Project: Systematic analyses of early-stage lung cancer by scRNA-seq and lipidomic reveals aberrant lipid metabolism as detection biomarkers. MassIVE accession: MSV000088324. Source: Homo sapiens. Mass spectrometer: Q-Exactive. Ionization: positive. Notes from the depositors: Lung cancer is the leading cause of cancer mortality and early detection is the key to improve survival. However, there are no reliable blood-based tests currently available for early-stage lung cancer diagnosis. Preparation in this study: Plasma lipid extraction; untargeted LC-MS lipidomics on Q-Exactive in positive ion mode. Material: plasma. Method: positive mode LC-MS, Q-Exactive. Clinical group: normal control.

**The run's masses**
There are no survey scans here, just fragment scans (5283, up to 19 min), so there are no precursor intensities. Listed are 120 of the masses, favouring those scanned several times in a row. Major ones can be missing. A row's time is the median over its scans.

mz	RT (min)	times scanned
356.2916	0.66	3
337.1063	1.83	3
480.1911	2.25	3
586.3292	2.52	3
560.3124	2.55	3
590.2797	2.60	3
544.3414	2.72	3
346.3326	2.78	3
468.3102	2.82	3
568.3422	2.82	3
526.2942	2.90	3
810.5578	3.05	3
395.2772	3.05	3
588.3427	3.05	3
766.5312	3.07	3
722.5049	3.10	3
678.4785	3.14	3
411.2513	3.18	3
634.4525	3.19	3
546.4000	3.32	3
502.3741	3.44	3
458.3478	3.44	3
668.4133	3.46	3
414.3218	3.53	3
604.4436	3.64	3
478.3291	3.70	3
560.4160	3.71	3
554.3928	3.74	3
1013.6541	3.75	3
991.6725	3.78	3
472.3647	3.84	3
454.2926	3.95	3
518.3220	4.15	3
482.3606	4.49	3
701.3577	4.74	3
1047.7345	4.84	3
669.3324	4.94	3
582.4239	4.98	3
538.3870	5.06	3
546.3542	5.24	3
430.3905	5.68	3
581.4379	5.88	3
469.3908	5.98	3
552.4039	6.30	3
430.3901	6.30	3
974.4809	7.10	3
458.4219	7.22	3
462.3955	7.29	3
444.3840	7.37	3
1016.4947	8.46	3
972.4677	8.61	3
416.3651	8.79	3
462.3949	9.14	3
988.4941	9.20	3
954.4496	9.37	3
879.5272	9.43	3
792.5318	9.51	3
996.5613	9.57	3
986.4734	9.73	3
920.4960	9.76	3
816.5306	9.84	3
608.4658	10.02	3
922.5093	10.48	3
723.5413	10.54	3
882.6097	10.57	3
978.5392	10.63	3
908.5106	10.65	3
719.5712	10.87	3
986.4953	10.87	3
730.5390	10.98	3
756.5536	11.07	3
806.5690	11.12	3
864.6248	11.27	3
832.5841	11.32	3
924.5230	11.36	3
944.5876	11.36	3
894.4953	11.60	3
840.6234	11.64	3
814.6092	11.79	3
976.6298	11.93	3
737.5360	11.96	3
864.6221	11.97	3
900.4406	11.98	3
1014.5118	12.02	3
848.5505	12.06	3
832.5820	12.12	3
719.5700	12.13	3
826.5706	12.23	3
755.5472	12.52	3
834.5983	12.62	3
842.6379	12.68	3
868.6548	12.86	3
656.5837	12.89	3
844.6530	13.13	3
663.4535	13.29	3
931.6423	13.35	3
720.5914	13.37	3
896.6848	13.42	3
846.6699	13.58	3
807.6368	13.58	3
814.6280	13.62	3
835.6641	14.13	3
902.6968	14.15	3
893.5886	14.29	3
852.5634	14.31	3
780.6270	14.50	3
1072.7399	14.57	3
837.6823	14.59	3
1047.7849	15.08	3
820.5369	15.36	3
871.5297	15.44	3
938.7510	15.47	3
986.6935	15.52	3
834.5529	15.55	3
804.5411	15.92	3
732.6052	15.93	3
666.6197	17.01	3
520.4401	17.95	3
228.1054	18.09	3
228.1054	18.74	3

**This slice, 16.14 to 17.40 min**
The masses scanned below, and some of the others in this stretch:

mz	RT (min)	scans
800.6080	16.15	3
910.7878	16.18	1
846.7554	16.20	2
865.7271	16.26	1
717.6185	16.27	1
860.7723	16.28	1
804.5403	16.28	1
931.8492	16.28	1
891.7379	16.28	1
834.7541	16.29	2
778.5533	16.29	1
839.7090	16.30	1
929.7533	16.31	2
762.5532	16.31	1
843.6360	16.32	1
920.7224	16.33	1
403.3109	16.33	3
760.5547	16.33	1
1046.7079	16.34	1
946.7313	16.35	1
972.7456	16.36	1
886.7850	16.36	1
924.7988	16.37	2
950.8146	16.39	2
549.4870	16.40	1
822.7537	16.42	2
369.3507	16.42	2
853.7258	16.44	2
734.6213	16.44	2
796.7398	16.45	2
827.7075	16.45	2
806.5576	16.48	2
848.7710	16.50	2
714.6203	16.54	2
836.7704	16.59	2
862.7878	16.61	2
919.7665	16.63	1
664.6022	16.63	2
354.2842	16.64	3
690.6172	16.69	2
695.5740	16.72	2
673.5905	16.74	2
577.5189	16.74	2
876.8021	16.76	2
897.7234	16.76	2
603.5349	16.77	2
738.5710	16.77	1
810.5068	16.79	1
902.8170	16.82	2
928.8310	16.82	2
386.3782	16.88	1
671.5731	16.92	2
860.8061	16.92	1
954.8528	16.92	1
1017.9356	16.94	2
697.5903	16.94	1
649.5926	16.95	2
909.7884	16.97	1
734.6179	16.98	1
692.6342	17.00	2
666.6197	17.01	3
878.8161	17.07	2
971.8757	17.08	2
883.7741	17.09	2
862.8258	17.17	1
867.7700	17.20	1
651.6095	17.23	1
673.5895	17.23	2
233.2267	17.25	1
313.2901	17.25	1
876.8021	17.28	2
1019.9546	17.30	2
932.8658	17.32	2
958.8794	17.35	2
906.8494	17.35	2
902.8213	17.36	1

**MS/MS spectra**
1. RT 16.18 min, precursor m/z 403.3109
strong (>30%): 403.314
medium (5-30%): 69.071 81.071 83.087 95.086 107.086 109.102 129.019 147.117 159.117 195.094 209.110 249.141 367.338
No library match. Formula candidates: C28H39N2+, score 0.31. Precursor loses HCl to 367.338. By mass alone: 109.102 C8H13+, 107.086 C8H11+, 95.086 C7H11+, 83.087 C6H11+, 81.071 C6H9+, 69.071 C5H9+.

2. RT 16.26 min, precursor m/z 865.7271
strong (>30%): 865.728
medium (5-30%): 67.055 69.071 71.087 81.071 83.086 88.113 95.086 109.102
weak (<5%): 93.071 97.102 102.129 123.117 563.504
C54H98NaO6+; most likely C54H98O6 as [M+Na]+. No structure assigned. Estimated probability 0.93. Likely class: Glycerolipids.
Annotated peaks: 67.055 C5H7+; 69.071 C5H9+; 71.087 C5H11+; 81.071 C6H9+; 83.086 C6H11+; 93.071 C7H9+; 95.086 C7H11+; 97.102 C7H13+; 109.102 C8H13+; 123.117 C9H15+; 865.728 C54H98NaO6+ (precursor)

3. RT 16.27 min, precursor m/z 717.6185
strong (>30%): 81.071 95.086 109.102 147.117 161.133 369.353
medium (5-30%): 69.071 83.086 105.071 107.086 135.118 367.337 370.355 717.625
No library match. Formula candidates: C49H81O3+, score 0.41. By mass alone: 135.118 C10H15+, 109.102 C8H13+, 107.086 C8H11+, 105.071 C8H9+, 95.086 C7H11+, 83.086 C6H11+, 81.071 C6H9+, 69.071 C5H9+.

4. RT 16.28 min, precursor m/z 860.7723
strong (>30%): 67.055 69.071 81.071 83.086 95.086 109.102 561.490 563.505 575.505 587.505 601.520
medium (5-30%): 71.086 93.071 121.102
Appears at about the same time as scan 2, and together they fit one molecule, C54H98O6, as [M+Na]+ there and [M+NH4]+ here. Lipid: TG 51:3 (C54H98O6, [M+NH4]+).
Annotated peaks: 67.055 C5H7+; 69.071 C5H9+; 71.086 C5H11+; 81.071 C6H9+; 83.086 C6H11+; 93.071 C7H9+; 95.086 C7H11+; 109.102 C8H13+; 121.102 C9H13+; 561.490 C36H65O4+; 563.505 C36H67O4+; 575.505 C37H67O4+; 587.505 C38H67O4+; 601.520 C39H69O4+

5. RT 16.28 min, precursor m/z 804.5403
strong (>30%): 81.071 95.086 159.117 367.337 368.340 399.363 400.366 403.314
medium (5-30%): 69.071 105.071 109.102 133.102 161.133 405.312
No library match. No formula scored well. By mass alone: 109.102 C8H13+, 105.071 C8H9+, 95.086 C7H11+, 81.071 C6H9+, 69.071 C5H9+.

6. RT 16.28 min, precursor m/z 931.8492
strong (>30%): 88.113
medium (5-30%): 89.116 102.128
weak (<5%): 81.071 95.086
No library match. No formula scored well. By mass alone: 102.128 C6H16N+, 88.113 C5H14N+.

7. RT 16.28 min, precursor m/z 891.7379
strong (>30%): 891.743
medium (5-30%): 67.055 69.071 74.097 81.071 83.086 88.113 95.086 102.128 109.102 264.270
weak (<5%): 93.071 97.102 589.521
Best ion formula, uncertain: C56H100NaO6+.
Annotated peaks: 67.055 C5H7+; 69.071 C5H9+; 81.071 C6H9+; 83.086 C6H11+; 93.071 C7H9+; 95.086 C7H11+; 97.102 C7H13+; 109.102 C8H13+; 891.743 C56H100NaO6+ (precursor)

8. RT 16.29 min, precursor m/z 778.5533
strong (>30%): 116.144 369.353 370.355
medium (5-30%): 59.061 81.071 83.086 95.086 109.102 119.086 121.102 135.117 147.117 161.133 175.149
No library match. No formula scored well. By mass alone: 121.102 C9H13+, 119.086 C9H11+, 116.144 C7H18N+, 109.102 C8H13+, 95.086 C7H11+, 83.086 C6H11+, 81.071 C6H9+, 59.061 C2H7N2+.

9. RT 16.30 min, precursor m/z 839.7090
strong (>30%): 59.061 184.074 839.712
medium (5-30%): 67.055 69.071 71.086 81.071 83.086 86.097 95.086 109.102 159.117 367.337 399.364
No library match. No formula scored well. By mass alone: 109.102 C8H13+, 95.086 C7H11+, 86.097 C5H12N+, 83.086 C6H11+, 81.071 C6H9+, 71.086 C5H11+, 69.071 C5H9+, 67.055 C5H7+, 59.061 C2H7N2+.

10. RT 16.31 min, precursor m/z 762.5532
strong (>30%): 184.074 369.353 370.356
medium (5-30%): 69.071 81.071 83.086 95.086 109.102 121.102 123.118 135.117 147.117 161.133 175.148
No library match. No formula scored well. By mass alone: 123.118 C9H15+, 109.102 C8H13+, 95.086 C7H11+, 83.086 C6H11+, 81.071 C6H9+, 69.071 C5H9+.

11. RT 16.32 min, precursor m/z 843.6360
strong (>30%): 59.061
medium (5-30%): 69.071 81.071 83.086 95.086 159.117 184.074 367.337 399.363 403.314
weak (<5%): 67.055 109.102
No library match. No formula scored well. By mass alone: 95.086 C7H11+, 83.086 C6H11+, 81.071 C6H9+, 69.071 C5H9+, 59.061 C2H7N2+.

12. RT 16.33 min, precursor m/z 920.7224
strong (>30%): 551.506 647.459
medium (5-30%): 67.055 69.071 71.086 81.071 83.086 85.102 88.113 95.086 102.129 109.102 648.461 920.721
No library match. No formula scored well. By mass alone: 109.102 C8H13+, 102.129 C6H16N+, 95.086 C7H11+, 88.113 C5H14N+, 85.102 C6H13+, 83.086 C6H11+, 81.071 C6H9+, 71.086 C5H11+, 69.071 C5H9+, 67.055 C5H7+.

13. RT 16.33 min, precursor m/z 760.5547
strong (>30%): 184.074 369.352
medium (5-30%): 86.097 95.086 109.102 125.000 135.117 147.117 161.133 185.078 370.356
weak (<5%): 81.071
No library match. No formula scored well. By mass alone: 109.102 C8H13+, 95.086 C7H11+, 86.097 C5H12N+.

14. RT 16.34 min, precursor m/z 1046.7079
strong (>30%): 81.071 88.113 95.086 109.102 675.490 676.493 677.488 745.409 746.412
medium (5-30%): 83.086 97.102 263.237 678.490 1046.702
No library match. No formula scored well. By mass alone: 109.102 C8H13+, 97.102 C7H13+, 95.086 C7H11+, 88.113 C5H14N+, 83.086 C6H11+, 81.071 C6H9+.

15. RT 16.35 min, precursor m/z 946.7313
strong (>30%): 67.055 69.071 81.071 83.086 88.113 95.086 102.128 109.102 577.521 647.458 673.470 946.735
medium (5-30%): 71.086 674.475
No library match. No formula scored well. By mass alone: 109.102 C8H13+, 102.128 C6H16N+, 95.086 C7H11+, 88.113 C5H14N+, 83.086 C6H11+, 81.071 C6H9+, 71.086 C5H11+, 69.071 C5H9+, 67.055 C5H7+.

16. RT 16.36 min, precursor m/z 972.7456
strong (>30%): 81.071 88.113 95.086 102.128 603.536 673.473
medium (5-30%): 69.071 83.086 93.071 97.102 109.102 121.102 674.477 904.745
Best ion formula, uncertain: C60H103KNO6+. Another ion of the same compound would help confirm this. Estimated probability 0.75.
Annotated peaks: 69.071 C5H9+; 81.071 C6H9+; 83.086 C6H11+; 88.113 C5H14N+; 93.071 C7H9+; 95.086 C7H11+; 97.102 C7H13+; 102.128 C6H16N+; 109.102 C8H13+; 121.102 C9H13+; 603.536 C39H71O4+; 904.745 C58H98NO6+

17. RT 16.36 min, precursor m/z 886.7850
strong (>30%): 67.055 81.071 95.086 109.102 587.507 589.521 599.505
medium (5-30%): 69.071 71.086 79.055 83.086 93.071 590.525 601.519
Level 3: TG 53:4 | C56H100O6 | [M+NH4]+.
Annotated peaks: 67.055 C5H7+; 69.071 C5H9+; 71.086 C5H11+; 79.055 C6H7+; 81.071 C6H9+; 83.086 C6H11+; 93.071 C7H9+; 95.086 C7H11+; 109.102 C8H13+; 587.507 C38H67O4+; 589.521 C38H69O4+; 599.505 C39H67O4+; 601.519 C39H69O4+

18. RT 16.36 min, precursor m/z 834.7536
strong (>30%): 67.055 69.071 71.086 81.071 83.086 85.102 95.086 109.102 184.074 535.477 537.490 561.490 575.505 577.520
triacylglycerol; TG 49:2; C52H96O6; [M+NH4]+.
Annotated peaks: 67.055 C5H7+; 69.071 C5H9+; 71.086 C5H11+; 81.071 C6H9+; 83.086 C6H11+; 85.102 C6H13+; 95.086 C7H11+; 109.102 C8H13+; 535.477 C34H63O4+; 537.490 C34H65O4+; 561.490 C36H65O4+; 575.505 C37H67O4+; 577.520 C37H69O4+

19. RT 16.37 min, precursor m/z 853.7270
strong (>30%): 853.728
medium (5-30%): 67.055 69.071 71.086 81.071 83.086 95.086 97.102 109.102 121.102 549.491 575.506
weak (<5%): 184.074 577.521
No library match. No formula scored well. By mass alone: 121.102 C9H13+, 109.102 C8H13+, 97.102 C7H13+, 95.086 C7H11+, 83.086 C6H11+, 81.071 C6H9+, 71.086 C5H11+, 69.071 C5H9+, 67.055 C5H7+.

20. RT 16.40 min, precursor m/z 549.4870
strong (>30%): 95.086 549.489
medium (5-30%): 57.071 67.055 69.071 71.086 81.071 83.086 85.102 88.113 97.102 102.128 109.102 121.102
The ion is C35H65O4+. Estimated probability 1.00. Likely class: Glycerolipids.
Annotated peaks: 57.071 C4H9+; 67.055 C5H7+; 69.071 C5H9+; 71.086 C5H11+; 81.071 C6H9+; 83.086 C6H11+; 85.102 C6H13+; 95.086 C7H11+; 97.102 C7H13+; 109.102 C8H13+; 121.102 C9H13+; 549.489 C35H65O4+ (precursor)

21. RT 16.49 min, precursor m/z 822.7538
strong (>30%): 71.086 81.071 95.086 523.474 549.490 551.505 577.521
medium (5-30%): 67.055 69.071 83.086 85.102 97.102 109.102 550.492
triacylglycerol; TG 48:1; C51H96O6; [M+NH4]+.
Annotated peaks: 67.055 C5H7+; 69.071 C5H9+; 71.086 C5H11+; 81.071 C6H9+; 83.086 C6H11+; 85.102 C6H13+; 95.086 C7H11+; 97.102 C7H13+; 109.102 C8H13+; 523.474 C33H63O4+; 549.490 C35H65O4+; 551.505 C35H67O4+; 577.521 C37H69O4+

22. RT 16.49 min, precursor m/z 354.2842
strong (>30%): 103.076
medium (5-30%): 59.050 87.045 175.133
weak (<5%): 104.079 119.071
C17H40NO6+; most likely C17H36O6 as [M+NH4]+. No structure assigned. Estimated probability 0.95. Likely class: Organooxygen compounds.
Candidates for C17H36O6 [M+NH4]+, with the chance of each: CCCCOCCOCCOCOCCOCCOCCCC (42%); not listed (58%)
Annotated peaks: 59.050 C3H7O+; 87.045 C4H7O2+; 103.076 C5H11O2+; 119.071 C5H11O3+; 175.133 C9H19O3+

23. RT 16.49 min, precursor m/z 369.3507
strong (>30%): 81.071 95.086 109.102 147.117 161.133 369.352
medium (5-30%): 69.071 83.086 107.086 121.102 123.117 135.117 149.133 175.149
The ion is C27H45+. Estimated probability 1.00. Likely class: Steroids and steroid derivatives. Possibly formed in the source.
Annotated peaks: 69.071 C5H9+; 81.071 C6H9+; 83.086 C6H11+; 95.086 C7H11+; 107.086 C8H11+; 109.102 C8H13+; 121.102 C9H13+; 123.117 C9H15+; 135.117 C10H15+; 147.117 C11H15+; 149.133 C11H17+; 161.133 C12H17+; 175.149 C13H19+; 369.352 C27H45+ (precursor)

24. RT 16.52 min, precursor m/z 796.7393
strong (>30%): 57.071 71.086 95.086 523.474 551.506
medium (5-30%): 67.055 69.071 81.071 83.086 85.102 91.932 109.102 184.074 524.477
[M+NH4]+ of TG 46:0, C49H94O6 (rule-based lipid annotation).
Annotated peaks: 57.071 C4H9+; 67.055 C5H7+; 69.071 C5H9+; 71.086 C5H11+; 81.071 C6H9+; 83.086 C6H11+; 85.102 C6H13+; 95.086 C7H11+; 109.102 C8H13+; 523.474 C33H63O4+; 551.506 C35H67O4+

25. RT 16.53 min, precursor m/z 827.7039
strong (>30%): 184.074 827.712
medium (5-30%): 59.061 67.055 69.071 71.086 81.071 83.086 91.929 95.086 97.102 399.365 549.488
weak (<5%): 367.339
Comes out with scan 21, and together they fit one molecule, C51H96O6, as [M+NH4]+ there and [M+Na]+ here. Going by this scan only: Level 3: SM 43:2;O2 | C48H95N2O6P | [M+H]+.
Annotated peaks: 59.061 C2H7N2+; 67.055 C5H7+; 69.071 C5H9+; 71.086 C5H11+; 81.071 C6H9+; 83.086 C6H11+; 95.086 C7H11+; 97.102 C7H13+; 367.339 C27H43+; 399.365 C28H47O+; 827.712 C48H96N2O6P+ (precursor)

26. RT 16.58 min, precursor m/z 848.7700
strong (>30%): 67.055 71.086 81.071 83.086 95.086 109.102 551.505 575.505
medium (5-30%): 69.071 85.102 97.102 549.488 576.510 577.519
triacylglycerol; TG 50:2; C53H98O6; [M+NH4]+.
Annotated peaks: 67.055 C5H7+; 69.071 C5H9+; 71.086 C5H11+; 81.071 C6H9+; 83.086 C6H11+; 85.102 C6H13+; 95.086 C7H11+; 97.102 C7H13+; 109.102 C8H13+; 549.488 C35H65O4+; 551.505 C35H67O4+; 575.505 C37H67O4+; 577.519 C37H69O4+

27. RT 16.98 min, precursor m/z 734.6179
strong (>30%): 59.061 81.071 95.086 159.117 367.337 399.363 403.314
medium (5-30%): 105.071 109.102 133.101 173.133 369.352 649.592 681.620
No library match. No formula scored well. By mass alone: 109.102 C8H13+, 105.071 C8H9+, 95.086 C7H11+, 81.071 C6H9+, 59.061 C2H7N2+.

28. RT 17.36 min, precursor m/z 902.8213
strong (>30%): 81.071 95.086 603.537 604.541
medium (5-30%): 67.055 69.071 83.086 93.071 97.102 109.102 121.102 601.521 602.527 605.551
Best ion formula, uncertain: C55H109NNaO6+. Another ion of the same compound would help confirm this. Estimated probability 0.85.
Annotated peaks: 67.055 C5H7+; 69.071 C5H9+; 81.071 C6H9+; 83.086 C6H11+; 93.071 C7H9+; 95.086 C7H11+; 97.102 C7H13+; 109.102 C8H13+; 121.102 C9H13+; 601.521 C37H70NaO4+; 603.537 C37H72NaO4+

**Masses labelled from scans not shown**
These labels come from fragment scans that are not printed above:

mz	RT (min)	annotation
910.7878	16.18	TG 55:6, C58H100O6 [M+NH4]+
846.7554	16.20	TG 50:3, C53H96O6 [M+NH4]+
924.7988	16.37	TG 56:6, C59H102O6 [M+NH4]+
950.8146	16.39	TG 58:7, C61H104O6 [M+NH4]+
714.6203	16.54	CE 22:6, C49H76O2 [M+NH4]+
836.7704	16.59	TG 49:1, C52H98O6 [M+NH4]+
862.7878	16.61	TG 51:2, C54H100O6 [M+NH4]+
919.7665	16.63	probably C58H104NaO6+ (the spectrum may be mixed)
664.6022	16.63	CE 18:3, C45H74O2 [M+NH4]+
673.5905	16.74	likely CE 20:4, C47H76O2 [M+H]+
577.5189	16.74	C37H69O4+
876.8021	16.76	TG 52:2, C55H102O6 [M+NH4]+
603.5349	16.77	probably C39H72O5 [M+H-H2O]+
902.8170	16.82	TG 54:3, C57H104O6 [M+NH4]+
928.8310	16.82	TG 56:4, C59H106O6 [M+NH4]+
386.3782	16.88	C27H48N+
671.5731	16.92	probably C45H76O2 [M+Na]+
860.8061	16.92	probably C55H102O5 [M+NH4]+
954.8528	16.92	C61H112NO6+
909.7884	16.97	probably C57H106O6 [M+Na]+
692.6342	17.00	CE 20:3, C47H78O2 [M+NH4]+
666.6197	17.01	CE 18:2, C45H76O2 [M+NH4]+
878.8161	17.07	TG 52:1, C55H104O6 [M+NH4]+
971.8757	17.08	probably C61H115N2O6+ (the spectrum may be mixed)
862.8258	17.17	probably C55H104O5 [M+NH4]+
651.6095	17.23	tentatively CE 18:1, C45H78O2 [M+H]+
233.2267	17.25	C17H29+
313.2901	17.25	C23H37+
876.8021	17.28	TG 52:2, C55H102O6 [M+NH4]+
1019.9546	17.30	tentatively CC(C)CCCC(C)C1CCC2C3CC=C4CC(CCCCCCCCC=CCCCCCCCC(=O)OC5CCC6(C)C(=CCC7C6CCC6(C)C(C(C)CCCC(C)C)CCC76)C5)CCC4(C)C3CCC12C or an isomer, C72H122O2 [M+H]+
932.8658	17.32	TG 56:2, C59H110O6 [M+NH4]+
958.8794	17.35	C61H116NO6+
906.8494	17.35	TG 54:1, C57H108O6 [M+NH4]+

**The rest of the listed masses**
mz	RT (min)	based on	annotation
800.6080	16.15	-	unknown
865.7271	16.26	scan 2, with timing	probably [M+Na]+ of the molecule that gives 860.7723 (TG 51:3)
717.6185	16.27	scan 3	unknown
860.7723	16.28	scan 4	TG 51:3, C54H98O6 [M+NH4]+
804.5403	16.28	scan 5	unknown
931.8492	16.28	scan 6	unknown
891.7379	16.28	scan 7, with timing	probably [M+Na]+ of the molecule that gives 886.7850 (TG 53:4)
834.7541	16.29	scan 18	TG 49:2, C52H96O6 [M+NH4]+
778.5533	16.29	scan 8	unknown
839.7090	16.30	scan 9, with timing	probably [M+Na]+ of the molecule that gives 834.7541 (TG 49:2)
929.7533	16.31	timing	probably [M+Na]+ of the molecule that gives 924.7988 (TG 56:6)
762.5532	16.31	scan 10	unknown
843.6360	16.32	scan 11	unknown
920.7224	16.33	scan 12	unknown
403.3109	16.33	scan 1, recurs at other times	unknown (perhaps background, or a peak's tail)
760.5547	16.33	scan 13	unknown
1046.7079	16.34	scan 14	unknown
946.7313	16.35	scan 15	unknown
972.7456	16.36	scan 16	tentatively C60H103KNO6+
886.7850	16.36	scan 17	TG 53:4, C56H100O6 [M+NH4]+
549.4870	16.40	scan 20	C35H65O4+
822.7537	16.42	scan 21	TG 48:1, C51H96O6 [M+NH4]+
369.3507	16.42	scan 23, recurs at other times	C27H45+ (perhaps background, or a peak's tail)
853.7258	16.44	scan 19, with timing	probably [M+Na]+ of the molecule that gives 848.7710 (TG 50:2)
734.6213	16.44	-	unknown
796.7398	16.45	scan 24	TG 46:0, C49H94O6 [M+NH4]+
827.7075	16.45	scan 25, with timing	SM 43:2;O2, C48H95N2O6P [M+H]+, though it may just be [M+Na]+ of the molecule that gives 822.7537 (TG 48:1)
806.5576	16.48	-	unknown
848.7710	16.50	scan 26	TG 50:2, C53H98O6 [M+NH4]+
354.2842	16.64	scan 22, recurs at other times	probably C17H36O6 [M+NH4]+ (perhaps background, or a peak's tail)
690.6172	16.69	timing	probably [M+NH4]+ of the molecule that gives 673.5905 (likely CE 20:4)
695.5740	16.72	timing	probably [M+Na]+ of the molecule that gives 673.5905 (likely CE 20:4)
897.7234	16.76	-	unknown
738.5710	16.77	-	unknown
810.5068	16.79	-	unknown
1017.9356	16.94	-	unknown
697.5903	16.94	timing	probably [M+Na]+ of the molecule that gives 692.6342 (CE 20:3)
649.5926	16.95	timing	probably [M+H]+ of the molecule that gives 666.6197 (CE 18:2)
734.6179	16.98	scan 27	unknown
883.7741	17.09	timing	probably [M+Na]+ of the molecule that gives 878.8161 (TG 52:1)
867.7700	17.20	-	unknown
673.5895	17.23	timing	probably [M+Na]+ of the molecule that gives 651.6095 (tentatively CE 18:1)
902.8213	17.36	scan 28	tentatively C55H109NNaO6+

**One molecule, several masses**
- At 16.28 min, 2 masses probably come from one molecule, TG 51:3 (C54H98O6): 860.7723 [M+NH4]+ and 865.7271 [M+Na]+.
- At 16.29 min, 2 masses probably come from one molecule, TG 49:2 (C52H96O6): 834.7541 [M+NH4]+ and 839.7090 [M+Na]+.
- At 16.36 min, 2 masses probably come from one molecule, TG 53:4 (C56H100O6): 886.7850 [M+NH4]+ and 891.7379 [M+Na]+.
- At 16.37 min, 2 masses probably come from one molecule, TG 56:6 (C59H102O6): 924.7988 [M+NH4]+ and 929.7533 [M+Na]+.
- At 16.50 min, 2 masses probably come from one molecule, TG 50:2 (C53H98O6): 848.7710 [M+NH4]+ and 853.7258 [M+Na]+.
- At 16.74 min, 3 masses probably come from one molecule, likely CE 20:4 (C47H76O2): 673.5905 [M+H]+, 695.5740 [M+Na]+ and 690.6172 [M+NH4]+.
- At 17.00 min, 2 masses probably come from one molecule, CE 20:3 (C47H78O2): 692.6342 [M+NH4]+ and 697.5903 [M+Na]+.
- At 17.01 min, 2 masses probably come from one molecule, CE 18:2 (C45H76O2): 666.6197 [M+NH4]+ and 649.5926 [M+H]+.
- At 17.07 min, 2 masses probably come from one molecule, TG 52:1 (C55H104O6): 878.8161 [M+NH4]+ and 883.7741 [M+Na]+.
- At 17.23 min, 2 masses probably come from one molecule, tentatively CE 18:1 (C45H78O2): 651.6095 [M+H]+ and 673.5895 [M+Na]+.